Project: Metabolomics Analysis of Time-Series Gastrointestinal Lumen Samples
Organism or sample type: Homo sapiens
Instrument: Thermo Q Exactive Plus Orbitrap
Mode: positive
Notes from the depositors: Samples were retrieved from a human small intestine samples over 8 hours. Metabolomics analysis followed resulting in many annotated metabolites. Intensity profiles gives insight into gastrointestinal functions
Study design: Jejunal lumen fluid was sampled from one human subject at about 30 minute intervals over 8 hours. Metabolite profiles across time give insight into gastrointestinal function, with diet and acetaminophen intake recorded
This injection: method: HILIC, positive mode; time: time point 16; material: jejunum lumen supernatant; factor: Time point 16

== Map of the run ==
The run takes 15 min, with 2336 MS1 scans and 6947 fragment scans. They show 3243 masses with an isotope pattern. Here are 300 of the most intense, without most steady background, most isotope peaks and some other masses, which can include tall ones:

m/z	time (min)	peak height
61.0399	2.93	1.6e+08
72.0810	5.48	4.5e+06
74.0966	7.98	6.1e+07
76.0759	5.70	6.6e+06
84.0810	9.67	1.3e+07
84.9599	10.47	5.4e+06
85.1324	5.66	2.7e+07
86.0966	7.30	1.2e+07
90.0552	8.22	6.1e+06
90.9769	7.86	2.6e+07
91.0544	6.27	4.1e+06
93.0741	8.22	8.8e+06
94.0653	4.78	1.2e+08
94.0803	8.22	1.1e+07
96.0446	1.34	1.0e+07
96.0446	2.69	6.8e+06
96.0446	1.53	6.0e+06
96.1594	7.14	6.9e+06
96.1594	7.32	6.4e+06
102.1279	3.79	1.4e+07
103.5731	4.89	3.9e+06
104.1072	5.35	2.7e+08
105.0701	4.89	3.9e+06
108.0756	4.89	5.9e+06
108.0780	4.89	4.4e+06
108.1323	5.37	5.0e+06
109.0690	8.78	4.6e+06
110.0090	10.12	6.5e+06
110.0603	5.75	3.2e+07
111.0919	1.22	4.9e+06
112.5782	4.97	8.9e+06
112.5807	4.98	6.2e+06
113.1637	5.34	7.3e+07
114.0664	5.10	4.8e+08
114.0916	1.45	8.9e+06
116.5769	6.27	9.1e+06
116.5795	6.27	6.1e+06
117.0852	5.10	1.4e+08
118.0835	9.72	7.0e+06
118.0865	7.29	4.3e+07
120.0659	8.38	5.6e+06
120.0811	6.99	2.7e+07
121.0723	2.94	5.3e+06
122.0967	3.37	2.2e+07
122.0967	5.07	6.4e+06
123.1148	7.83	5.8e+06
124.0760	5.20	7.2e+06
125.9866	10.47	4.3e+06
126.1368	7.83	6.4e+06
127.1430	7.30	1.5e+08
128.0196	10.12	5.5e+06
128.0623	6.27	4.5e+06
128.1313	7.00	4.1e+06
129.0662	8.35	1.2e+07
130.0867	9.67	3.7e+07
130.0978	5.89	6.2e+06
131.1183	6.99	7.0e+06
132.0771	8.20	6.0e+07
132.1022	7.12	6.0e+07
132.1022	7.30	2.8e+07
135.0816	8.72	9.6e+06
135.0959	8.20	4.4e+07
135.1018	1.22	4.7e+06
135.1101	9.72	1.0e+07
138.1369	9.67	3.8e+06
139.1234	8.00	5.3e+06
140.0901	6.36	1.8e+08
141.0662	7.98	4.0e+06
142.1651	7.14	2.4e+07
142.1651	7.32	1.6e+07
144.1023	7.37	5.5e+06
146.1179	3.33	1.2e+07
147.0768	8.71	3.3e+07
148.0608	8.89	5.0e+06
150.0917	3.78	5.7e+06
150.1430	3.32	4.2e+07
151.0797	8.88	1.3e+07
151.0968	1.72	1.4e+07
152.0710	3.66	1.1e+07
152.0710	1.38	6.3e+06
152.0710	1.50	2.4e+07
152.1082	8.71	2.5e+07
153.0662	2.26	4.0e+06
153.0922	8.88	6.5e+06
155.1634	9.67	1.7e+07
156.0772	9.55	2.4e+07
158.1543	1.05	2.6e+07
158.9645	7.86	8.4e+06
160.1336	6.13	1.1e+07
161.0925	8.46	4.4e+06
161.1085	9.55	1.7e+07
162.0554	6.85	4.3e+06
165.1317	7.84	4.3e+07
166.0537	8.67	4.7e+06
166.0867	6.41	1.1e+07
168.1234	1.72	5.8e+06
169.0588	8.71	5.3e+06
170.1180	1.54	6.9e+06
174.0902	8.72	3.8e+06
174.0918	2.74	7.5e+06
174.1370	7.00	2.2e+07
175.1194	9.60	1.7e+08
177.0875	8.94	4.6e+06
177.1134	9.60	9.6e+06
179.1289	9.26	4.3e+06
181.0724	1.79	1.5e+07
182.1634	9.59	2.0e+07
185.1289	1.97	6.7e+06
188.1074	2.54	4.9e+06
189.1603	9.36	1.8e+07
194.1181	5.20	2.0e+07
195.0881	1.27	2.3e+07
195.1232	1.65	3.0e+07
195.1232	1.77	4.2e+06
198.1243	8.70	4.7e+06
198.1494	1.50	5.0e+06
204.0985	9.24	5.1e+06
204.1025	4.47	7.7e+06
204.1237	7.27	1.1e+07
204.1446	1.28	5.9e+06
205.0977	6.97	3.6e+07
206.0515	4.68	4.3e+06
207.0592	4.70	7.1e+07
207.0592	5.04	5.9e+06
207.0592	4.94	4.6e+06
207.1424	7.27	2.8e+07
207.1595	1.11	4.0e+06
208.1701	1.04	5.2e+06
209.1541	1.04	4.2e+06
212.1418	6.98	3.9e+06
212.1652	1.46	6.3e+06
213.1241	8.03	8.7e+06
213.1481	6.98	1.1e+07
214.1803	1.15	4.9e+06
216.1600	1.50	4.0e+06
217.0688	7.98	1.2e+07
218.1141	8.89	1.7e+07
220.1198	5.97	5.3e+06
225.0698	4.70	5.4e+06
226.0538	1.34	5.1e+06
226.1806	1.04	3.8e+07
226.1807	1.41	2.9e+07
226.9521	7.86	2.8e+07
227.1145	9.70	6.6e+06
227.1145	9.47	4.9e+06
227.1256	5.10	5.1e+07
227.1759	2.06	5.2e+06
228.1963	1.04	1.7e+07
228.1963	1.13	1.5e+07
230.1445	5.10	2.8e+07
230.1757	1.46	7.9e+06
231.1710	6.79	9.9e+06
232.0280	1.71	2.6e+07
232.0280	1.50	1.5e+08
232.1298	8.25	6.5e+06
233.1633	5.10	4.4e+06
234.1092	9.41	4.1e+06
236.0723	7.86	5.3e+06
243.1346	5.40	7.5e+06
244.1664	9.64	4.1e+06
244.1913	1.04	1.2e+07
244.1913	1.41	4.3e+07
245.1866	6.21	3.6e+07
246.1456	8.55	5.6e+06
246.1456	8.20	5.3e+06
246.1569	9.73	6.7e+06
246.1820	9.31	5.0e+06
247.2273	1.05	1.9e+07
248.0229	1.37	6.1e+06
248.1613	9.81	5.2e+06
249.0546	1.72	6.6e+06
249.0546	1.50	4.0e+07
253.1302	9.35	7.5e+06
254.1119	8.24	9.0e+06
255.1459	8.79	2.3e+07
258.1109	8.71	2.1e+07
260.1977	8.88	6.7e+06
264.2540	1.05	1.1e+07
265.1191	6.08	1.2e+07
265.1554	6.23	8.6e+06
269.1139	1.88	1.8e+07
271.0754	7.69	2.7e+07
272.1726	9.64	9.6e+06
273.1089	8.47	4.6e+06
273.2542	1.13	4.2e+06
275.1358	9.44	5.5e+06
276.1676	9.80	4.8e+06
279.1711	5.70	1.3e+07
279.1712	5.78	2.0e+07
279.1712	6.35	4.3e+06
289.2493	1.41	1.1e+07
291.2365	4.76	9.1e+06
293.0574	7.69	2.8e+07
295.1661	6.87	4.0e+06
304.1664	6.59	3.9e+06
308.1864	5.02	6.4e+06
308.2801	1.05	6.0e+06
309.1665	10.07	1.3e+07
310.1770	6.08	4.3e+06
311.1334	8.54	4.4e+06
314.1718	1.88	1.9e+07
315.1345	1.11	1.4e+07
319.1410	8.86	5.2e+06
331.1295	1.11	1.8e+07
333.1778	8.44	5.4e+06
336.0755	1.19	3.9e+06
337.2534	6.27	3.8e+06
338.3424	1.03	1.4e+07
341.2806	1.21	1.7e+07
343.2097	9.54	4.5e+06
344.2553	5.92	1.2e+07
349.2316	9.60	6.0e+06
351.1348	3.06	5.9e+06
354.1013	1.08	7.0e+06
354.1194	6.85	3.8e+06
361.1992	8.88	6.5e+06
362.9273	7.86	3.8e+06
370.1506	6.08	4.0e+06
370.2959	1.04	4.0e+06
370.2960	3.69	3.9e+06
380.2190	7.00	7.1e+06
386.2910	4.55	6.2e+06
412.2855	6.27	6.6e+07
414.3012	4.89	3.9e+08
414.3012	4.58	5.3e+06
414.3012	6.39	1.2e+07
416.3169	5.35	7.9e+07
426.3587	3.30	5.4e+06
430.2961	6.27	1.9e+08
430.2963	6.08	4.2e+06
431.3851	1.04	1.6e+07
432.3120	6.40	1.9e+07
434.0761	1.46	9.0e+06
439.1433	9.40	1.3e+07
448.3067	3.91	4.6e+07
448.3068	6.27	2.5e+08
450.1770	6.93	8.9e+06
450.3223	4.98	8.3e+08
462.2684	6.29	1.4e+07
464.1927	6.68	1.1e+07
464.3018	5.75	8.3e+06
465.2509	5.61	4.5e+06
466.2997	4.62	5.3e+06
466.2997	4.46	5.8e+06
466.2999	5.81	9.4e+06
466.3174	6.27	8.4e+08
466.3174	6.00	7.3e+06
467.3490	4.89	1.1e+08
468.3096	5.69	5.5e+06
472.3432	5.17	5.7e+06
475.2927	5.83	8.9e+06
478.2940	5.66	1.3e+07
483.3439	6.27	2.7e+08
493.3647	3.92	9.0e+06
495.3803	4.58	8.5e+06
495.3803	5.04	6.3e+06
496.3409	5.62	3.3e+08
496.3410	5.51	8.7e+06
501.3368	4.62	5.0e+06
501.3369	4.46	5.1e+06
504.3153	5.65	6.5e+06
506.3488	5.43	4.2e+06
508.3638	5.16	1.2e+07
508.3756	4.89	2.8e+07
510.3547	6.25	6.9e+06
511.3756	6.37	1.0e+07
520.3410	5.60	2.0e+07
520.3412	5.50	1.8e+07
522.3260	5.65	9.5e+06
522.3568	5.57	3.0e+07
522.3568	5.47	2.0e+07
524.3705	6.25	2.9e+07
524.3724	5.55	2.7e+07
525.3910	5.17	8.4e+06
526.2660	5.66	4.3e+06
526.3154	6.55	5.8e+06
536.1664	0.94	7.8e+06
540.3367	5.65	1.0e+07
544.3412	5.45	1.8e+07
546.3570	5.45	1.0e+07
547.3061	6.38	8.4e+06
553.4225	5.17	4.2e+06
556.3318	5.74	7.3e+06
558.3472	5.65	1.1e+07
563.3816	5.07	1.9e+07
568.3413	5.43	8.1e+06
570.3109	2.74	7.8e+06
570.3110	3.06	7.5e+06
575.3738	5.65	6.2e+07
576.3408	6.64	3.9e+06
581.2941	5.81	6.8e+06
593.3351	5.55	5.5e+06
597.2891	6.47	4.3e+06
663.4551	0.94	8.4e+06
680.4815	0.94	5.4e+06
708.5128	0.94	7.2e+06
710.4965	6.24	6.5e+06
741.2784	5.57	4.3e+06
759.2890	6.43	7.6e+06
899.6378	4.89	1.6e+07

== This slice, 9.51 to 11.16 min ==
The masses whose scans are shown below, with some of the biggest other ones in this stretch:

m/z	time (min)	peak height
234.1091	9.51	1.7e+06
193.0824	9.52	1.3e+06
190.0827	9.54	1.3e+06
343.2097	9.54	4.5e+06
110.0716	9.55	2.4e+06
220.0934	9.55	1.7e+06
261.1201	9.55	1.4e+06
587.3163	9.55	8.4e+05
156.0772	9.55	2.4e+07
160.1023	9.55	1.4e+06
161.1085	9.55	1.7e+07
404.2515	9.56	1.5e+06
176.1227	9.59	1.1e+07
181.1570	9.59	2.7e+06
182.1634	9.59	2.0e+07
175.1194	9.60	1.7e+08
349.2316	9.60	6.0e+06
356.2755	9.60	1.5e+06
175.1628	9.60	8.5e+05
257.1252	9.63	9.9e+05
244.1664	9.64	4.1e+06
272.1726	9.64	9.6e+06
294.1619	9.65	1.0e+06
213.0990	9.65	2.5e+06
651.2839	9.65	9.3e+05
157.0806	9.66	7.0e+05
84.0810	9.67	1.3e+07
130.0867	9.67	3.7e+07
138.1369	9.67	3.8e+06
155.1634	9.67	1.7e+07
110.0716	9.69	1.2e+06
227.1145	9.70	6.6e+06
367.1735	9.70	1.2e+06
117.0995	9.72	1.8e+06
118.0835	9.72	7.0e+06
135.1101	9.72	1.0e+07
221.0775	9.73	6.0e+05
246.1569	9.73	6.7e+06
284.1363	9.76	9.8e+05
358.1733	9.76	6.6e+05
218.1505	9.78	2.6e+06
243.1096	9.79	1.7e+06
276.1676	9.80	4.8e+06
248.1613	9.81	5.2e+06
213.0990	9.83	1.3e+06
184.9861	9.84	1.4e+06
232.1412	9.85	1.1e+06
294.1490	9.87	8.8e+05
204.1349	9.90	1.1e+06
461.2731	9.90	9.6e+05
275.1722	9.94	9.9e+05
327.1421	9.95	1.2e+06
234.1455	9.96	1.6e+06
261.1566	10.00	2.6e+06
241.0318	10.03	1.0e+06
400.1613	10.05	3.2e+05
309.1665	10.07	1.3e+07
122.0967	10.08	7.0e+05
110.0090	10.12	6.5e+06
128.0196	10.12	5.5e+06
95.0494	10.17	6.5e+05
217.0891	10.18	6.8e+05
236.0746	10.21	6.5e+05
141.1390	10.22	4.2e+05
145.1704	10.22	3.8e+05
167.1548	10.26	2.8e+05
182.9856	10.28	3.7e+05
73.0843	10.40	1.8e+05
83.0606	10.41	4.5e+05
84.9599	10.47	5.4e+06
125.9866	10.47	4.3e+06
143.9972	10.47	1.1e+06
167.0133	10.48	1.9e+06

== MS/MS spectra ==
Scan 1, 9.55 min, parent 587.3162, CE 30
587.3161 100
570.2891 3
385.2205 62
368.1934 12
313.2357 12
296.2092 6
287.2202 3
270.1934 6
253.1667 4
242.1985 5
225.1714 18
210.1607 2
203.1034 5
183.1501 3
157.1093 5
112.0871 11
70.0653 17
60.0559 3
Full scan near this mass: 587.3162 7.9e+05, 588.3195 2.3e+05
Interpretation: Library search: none. Formula: undetermined. Fragments with one fitting formula: 112.0871 C5H10N3+, 70.0653 C4H8N+. Possible markers: 70.0653 (proline immonium).

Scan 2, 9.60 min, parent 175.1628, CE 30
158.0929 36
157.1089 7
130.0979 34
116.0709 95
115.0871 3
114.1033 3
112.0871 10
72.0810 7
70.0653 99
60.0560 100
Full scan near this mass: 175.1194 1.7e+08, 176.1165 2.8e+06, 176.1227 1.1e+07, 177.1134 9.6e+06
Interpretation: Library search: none. Formula: undetermined. The spectrum may be mixed.

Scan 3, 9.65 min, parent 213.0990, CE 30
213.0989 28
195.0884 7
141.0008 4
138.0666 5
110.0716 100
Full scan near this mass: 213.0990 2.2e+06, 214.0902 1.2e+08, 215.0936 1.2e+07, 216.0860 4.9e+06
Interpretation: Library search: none. Formula: undetermined. Fragments with one fitting formula: 138.0666 C6H8N3O+, 110.0716 C5H8N3+. Possible markers: 110.0716 (histidine immonium).

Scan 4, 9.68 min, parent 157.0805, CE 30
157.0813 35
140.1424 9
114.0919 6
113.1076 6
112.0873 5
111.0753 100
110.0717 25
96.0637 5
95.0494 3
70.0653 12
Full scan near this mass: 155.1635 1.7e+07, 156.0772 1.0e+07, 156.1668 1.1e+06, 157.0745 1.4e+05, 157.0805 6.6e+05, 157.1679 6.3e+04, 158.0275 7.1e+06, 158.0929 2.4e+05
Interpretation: Composition C6H10N3O2+; not identified further. What was isolated is the M+1 isotope of that ion.

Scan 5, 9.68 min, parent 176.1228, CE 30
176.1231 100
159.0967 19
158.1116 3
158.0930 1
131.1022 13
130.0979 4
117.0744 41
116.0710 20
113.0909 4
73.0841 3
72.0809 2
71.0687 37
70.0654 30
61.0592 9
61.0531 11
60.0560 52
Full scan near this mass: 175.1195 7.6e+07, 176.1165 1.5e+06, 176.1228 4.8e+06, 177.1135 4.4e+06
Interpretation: Composition C6H15N4O2+; not identified further. What was isolated is the M+1 isotope of that ion.

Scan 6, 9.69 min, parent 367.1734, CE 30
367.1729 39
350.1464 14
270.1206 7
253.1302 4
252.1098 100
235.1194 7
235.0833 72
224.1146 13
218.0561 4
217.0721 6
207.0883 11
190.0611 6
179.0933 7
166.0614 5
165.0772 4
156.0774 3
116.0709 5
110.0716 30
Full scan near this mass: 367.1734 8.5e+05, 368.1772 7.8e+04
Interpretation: [M+H]+ of C15H22N6O5; probably NC(=O)CC(N)C(=O)NC(Cc1cnc[nH]1)C(=O)N1CCCC1C(=O)O or a near isomer. Estimated probability 0.76. Likely class: Carboxylic acids and derivatives.
Assigned peaks: 110.0716 C5H8N3+ | 116.0709 C5H10NO2+ | 166.0614 C7H8N3O2+ | 179.0933 C8H11N4O+ | 190.0611 C9H8N3O2+ | 207.0883 C9H11N4O2+ | 217.0721 C10H9N4O2+ | 224.1146 C9H14N5O2+ | 235.0833 C10H11N4O3+ | 235.1194 C11H15N4O2+ | 252.1098 C10H14N5O3+ | 270.1206 C10H16N5O4+ (loss of C5H7NO) | 350.1464 C15H20N5O5+ (loss of NH3) | 367.1729 C15H23N6O5+ (precursor)

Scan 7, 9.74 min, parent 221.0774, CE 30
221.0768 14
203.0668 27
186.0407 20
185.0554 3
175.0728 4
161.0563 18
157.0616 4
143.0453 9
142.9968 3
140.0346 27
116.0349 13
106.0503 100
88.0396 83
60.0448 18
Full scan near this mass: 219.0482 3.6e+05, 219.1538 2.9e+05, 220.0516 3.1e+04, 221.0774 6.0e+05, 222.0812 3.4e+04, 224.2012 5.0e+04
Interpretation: [M+H]+ of C7H12N2O6; probably Asp-Ser, NC(CC(=O)O)C(=O)NC(CO)C(=O)O or a near isomer. Estimated probability 0.79. Likely class: Carboxylic acids and derivatives.
Assigned peaks: 60.0448 C2H6NO+ | 88.0396 C3H6NO2+ | 106.0503 C3H8NO3+ | 116.0349 C4H6NO3+ | 140.0346 C6H6NO3+ | 143.0453 C5H7N2O3+ (loss of C2H6O3) | 157.0616 C6H9N2O3+ (loss of CH2O2 + H2O) | 161.0563 C5H9N2O4+ (loss of C2H4O2) | 186.0407 C7H8NO5+ (loss of H2O + NH3) | 203.0668 C7H11N2O5+ (loss of H2O) | 221.0768 C7H13N2O6+ (precursor)

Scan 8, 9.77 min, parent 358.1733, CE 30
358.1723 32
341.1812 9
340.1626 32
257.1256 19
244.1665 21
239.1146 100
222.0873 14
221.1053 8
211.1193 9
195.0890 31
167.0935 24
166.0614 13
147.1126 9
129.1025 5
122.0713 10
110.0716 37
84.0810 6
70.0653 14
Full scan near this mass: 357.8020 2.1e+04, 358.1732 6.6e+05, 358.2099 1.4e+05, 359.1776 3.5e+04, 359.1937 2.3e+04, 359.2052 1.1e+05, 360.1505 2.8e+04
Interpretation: [M+H]+ of C14H23N5O6; a weak lead is CC(O)C(N)C(=O)NC(Cc1cnc[nH]1)C(=O)NC(C(=O)O)C(C)O or something close to it. Estimated probability 0.52.
Possible structures for C14H23N5O6 [M+H]+ (probability): CC(O)C(N)C(=O)NC(Cc1cnc[nH]1)C(=O)NC(C(=O)O)C(C)O (0.28) | something else (0.72)
Assigned peaks: 70.0653 C4H8N+ | 84.0810 C5H10N+ | 110.0716 C5H8N3+ | 122.0713 C6H8N3+ | 129.1025 C6H13N2O+ | 147.1126 C6H15N2O2+ | 166.0614 C7H8N3O2+ | 167.0935 C7H11N4O+ | 195.0890 C8H11N4O2+ | 211.1193 C9H15N4O2+ | 222.0873 C10H12N3O3+ | 239.1146 C10H15N4O3+ | 244.1665 C11H22N3O3+ | 257.1256 C10H17N4O4+ | 340.1626 C14H22N5O5+ (loss of H2O) | 358.1723 C14H24N5O6+ (precursor)

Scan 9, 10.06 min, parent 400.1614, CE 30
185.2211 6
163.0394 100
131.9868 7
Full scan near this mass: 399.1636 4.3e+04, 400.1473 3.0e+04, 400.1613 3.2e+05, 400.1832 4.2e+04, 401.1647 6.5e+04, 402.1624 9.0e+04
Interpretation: Ion formula probably C18H26NO9+. Estimated probability 0.53.
Possible structures for C18H22O9 [M+NH4]+ (probability): Ethyl chlorogenate, CCOC(=O)C1(O)CC(O)C(O)C(OC(=O)C=Cc2ccc(O)c(O)c2)C1 (0.35) | something else (0.65)
Assigned peaks: 163.0394 C9H7O3+

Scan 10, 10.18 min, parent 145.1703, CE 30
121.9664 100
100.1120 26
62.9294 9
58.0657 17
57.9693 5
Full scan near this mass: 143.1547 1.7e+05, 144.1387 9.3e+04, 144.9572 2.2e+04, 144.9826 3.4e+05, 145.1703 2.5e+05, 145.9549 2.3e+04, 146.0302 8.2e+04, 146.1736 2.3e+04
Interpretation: Ion formula probably C8H21N2+. Much of the strong signal is not assigned to this ion. The spectrum may be mixed.

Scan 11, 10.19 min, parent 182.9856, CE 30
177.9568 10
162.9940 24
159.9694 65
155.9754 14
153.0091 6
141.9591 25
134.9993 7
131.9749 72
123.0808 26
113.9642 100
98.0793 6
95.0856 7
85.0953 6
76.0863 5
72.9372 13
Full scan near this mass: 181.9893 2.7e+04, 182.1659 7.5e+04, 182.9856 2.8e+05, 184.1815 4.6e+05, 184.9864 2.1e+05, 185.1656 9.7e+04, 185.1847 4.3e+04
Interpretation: Likely inorganic or metal-containing ion. Estimated probability 0.80.

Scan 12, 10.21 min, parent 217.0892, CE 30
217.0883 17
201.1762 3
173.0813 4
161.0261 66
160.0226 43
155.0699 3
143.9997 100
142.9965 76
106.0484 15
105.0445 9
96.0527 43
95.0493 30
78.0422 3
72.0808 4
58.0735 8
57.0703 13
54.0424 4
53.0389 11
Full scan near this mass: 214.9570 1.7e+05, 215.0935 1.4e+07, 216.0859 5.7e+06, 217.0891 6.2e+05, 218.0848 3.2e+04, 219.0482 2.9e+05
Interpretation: Likely magnesium adduct ion: MgC4H16N3O4Na+. Estimated probability 0.55.

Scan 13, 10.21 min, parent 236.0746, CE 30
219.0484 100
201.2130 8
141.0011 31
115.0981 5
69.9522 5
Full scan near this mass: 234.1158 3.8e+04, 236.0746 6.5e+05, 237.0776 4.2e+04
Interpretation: Likely Diphenylsulfone, O=S(=O)(c1ccccc1)c1ccccc1 (C12H10O2S, [M+NH4]+). Estimated probability 0.89. Likely class: Benzene and substituted derivatives. This scan alone may not settle the call.
Possible structures for C12H10O2S [M+NH4]+ (probability): Diphenylsulfone, O=S(=O)(c1ccccc1)c1ccccc1 (0.89) | something else (0.11)
Assigned peaks: 141.0011 C6H5O2S+ from *S(=O)(=O)c1ccccc1 | 219.0484 C12H11O2S+ (loss of NH3)

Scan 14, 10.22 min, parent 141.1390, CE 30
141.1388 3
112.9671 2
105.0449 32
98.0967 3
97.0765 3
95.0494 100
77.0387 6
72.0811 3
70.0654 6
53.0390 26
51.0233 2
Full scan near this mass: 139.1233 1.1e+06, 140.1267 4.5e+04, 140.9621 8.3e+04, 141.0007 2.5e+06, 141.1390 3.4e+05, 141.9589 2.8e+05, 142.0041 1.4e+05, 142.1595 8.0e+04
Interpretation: C8H17N2+; most likely C8H16N2 as [M+H]+. No structure assigned. Much of the strong signal is not assigned to this ion. The spectrum may be mixed.

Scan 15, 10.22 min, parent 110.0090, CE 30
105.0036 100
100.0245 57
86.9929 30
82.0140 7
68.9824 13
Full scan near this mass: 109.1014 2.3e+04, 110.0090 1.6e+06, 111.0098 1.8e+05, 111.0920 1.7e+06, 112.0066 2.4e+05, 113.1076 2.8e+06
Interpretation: Likely magnesium adduct ion: MgC3H4NO2+. Estimated probability 0.96.

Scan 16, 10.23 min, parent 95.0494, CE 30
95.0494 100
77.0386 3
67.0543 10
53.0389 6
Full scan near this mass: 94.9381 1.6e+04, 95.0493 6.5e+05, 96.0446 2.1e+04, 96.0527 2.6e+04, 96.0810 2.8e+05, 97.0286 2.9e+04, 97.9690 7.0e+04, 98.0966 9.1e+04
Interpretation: C6H7O+; most likely C6H6O as [M+H]+. No structure assigned. Estimated probability 0.88.
Possible structures for C6H6O [M+H]+ (probability): Phenol, Oc1ccccc1 (0.43) | something else (0.57)
Assigned peaks: 53.0389 C4H5+ (loss of C2H2O) | 67.0543 C5H7+ (loss of CO) | 77.0386 C6H5+ (loss of H2O) | 95.0494 C6H7O+ (precursor)

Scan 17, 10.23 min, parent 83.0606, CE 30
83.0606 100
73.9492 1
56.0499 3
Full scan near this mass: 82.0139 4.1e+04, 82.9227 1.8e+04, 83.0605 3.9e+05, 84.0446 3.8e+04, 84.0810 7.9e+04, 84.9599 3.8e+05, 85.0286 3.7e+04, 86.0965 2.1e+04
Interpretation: C4H7N2+; most likely C4H6N2 as [M+H]+. No structure assigned. This scan alone may not settle the call. Estimated probability 0.80.
Possible structures for C4H6N2 [M+H]+ (probability): Fomepizole, Cc1cn[nH]c1 (0.37) | 1-Methylimidazole, Cn1ccnc1 (0.14) | 4-methylimidazole, Cc1cnc[nH]1 (0.05) | something else (0.44)
Assigned peaks: 56.0499 C3H6N+ (loss of HCN) | 83.0606 C4H7N2+ (precursor)

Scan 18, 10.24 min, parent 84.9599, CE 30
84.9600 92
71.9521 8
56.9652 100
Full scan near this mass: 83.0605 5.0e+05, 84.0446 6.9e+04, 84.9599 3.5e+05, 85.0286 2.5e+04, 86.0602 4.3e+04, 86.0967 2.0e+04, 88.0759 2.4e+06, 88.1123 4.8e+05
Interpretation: Likely inorganic or metal-containing ion. This scan alone may not settle the call. Estimated probability 0.78.

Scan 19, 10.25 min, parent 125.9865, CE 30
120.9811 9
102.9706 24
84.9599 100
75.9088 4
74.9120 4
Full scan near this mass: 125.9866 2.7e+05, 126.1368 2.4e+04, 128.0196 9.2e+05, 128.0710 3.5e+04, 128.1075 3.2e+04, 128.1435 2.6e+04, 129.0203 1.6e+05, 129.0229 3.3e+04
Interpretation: Likely calcium adduct ion: CaC3H4NO2+. Estimated probability 0.65.

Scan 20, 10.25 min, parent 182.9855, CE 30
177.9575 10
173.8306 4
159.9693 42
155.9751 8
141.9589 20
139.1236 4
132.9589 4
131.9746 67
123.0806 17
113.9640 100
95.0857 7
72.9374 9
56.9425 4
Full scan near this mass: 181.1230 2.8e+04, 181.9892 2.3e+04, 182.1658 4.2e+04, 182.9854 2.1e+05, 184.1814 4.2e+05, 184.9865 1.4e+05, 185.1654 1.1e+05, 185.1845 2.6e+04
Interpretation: Likely inorganic or metal-containing ion. Estimated probability 0.80.

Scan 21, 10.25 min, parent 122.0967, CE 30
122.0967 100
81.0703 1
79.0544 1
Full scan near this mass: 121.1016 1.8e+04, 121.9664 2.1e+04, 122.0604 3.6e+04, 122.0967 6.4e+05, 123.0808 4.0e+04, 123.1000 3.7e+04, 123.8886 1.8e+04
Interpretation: Composition C8H12N+; not identified further. This scan alone may not settle the call. Estimated probability 0.97.
Assigned peaks: 79.0544 C6H7+ (loss of C2H5N) | 81.0703 C6H9+ (loss of C2H3N) | 122.0967 C8H12N+ (precursor)

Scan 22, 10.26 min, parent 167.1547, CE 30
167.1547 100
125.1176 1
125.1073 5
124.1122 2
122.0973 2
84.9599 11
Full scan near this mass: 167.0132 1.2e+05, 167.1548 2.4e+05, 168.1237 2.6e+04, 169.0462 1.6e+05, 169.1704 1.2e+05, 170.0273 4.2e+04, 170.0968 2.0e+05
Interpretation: Ion formula probably C10H19N2+.

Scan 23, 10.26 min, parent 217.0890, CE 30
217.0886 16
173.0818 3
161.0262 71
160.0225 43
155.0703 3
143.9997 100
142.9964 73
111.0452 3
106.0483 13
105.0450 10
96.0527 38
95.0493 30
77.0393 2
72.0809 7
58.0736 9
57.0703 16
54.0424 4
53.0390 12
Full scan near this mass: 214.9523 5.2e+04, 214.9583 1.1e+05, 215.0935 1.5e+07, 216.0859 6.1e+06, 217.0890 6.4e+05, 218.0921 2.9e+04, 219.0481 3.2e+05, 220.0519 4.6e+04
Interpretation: Likely magnesium adduct ion: MgC4H16N3O4Na+. Estimated probability 0.55.

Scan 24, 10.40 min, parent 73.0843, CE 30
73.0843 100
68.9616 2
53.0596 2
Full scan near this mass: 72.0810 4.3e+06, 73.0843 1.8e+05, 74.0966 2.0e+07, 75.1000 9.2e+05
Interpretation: Composition C4H10N+; not identified further. What was isolated is the M+1 isotope of that ion.

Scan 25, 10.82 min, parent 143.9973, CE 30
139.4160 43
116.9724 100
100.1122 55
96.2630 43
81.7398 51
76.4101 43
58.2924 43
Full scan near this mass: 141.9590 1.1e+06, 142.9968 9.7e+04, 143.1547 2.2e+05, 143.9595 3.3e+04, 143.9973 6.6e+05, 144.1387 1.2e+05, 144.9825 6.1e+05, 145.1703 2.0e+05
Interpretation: Likely inorganic or metal-containing ion. This scan alone may not settle the call. Estimated probability 0.78.

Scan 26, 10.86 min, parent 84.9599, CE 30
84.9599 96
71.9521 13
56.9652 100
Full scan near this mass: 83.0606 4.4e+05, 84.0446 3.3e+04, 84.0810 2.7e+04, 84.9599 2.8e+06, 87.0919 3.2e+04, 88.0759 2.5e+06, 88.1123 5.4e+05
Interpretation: Likely inorganic or metal-containing ion. This scan alone may not settle the call. Estimated probability 0.78.

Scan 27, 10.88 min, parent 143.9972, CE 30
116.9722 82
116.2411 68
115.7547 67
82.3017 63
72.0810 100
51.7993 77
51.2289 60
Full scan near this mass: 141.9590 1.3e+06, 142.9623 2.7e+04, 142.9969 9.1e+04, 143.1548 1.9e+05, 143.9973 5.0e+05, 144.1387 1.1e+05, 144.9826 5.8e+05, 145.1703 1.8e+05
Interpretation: Likely inorganic or metal-containing ion. This scan alone may not settle the call. Estimated probability 0.78.

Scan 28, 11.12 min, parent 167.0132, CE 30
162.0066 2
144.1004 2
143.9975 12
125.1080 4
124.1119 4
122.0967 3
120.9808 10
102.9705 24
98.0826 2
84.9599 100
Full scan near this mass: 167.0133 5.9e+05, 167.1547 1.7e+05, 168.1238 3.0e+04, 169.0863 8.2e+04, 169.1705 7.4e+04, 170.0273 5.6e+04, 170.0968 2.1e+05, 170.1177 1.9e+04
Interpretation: Likely inorganic or metal-containing ion. Estimated probability 0.80.

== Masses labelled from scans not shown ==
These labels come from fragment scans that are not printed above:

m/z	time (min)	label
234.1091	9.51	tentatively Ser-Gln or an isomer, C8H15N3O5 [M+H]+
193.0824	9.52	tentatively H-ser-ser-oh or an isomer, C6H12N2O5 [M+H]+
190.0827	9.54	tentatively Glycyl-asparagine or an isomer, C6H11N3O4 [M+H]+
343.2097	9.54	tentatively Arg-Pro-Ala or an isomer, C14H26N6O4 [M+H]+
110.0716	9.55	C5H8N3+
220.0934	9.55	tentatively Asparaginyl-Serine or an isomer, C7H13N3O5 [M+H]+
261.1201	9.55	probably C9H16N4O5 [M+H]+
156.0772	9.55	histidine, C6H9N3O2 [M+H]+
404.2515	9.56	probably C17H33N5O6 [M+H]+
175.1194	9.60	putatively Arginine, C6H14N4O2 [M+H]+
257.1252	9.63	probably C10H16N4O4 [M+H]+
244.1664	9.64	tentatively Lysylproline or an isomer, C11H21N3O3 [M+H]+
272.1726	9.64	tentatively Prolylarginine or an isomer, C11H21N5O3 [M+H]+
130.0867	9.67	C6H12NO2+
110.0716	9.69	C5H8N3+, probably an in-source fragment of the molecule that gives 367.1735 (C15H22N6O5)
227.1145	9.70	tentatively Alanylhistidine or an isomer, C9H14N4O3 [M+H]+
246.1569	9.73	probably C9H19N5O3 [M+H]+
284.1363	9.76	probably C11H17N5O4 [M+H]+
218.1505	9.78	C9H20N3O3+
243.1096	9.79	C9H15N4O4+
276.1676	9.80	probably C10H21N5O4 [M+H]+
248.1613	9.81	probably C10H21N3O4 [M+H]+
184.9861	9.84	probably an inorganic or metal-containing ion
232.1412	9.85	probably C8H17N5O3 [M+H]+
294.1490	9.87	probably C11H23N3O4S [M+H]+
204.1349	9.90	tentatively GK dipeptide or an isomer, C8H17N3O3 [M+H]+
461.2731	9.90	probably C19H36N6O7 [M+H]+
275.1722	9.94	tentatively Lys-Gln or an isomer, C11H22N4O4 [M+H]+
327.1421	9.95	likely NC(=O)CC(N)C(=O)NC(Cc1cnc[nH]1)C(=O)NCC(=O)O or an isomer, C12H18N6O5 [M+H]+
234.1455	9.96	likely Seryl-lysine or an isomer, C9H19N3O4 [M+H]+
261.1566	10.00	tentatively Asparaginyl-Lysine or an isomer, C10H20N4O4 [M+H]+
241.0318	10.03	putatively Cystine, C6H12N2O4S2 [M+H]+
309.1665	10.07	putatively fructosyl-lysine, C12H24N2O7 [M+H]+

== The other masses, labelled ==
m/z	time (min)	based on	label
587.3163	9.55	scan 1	unassigned
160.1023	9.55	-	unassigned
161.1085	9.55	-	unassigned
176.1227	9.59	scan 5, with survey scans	probably an isotope peak of 175.1194
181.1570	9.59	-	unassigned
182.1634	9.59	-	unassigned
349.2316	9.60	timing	probably [2M+H]+ of the molecule that gives 175.1194 (putatively Arginine)
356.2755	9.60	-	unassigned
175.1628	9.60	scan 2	unassigned
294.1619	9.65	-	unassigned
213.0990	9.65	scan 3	unassigned
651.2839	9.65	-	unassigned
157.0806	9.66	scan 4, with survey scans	probably an isotope peak of 156.0773
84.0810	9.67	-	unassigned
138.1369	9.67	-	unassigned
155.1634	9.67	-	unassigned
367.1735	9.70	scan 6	likely NC(=O)CC(N)C(=O)NC(Cc1cnc[nH]1)C(=O)N1CCCC1C(=O)O or an isomer, C15H22N6O5 [M+H]+
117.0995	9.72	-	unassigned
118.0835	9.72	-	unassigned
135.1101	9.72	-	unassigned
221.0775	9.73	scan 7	likely Asp-Ser or an isomer, C7H12N2O6 [M+H]+
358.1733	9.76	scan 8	tentatively CC(O)C(N)C(=O)NC(Cc1cnc[nH]1)C(=O)NC(C(=O)O)C(C)O or an isomer, C14H23N5O6 [M+H]+
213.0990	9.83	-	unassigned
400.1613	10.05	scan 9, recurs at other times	tentatively C18H26NO9+ (perhaps background, or a peak's tail)
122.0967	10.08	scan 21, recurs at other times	probably C8H12N+ (perhaps background, or a peak's tail)
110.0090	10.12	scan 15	probably a magnesium adduct ion
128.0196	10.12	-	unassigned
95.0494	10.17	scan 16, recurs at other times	probably C6H6O [M+H]+ (perhaps background, or a peak's tail)
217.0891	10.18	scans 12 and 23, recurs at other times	probably a magnesium adduct ion (perhaps background, or a peak's tail)
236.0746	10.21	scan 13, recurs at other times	likely Diphenylsulfone, C12H10O2S [M+NH4]+, usually a lab contaminant (perhaps background, or a peak's tail)
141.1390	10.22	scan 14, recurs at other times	probably C8H16N2 [M+H]+ (the spectrum may be mixed) (perhaps background, or a peak's tail)
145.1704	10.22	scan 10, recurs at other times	tentatively C8H21N2+ (the spectrum may be mixed) (perhaps background, or a peak's tail)
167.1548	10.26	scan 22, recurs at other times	tentatively C10H19N2+ (perhaps background, or a peak's tail)
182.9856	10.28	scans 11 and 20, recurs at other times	probably an inorganic or metal-containing ion (perhaps background, or a peak's tail)
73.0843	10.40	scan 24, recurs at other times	perhaps an isotope peak of C4H10N+ (perhaps background, or a peak's tail)
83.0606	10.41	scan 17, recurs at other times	probably C4H6N2 [M+H]+ (perhaps background, or a peak's tail)
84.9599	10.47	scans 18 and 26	probably an inorganic or metal-containing ion
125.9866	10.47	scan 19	probably a calcium adduct ion
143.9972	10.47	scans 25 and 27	probably an inorganic or metal-containing ion
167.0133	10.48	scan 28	probably an inorganic or metal-containing ion

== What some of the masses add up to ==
- At 9.60 min, 2 masses probably come from one molecule, putatively Arginine (C6H14N4O2): 175.1194 [M+H]+ and 349.2316 [2M+H]+.
- At 9.70 min, 2 masses probably come from one molecule, likely NC(=O)CC(N)C(=O)NC(Cc1cnc[nH]1)C(=O)N1CCCC1C(=O)O or an isomer (C15H22N6O5): 367.1735 [M+H]+ and 110.0716 fragment.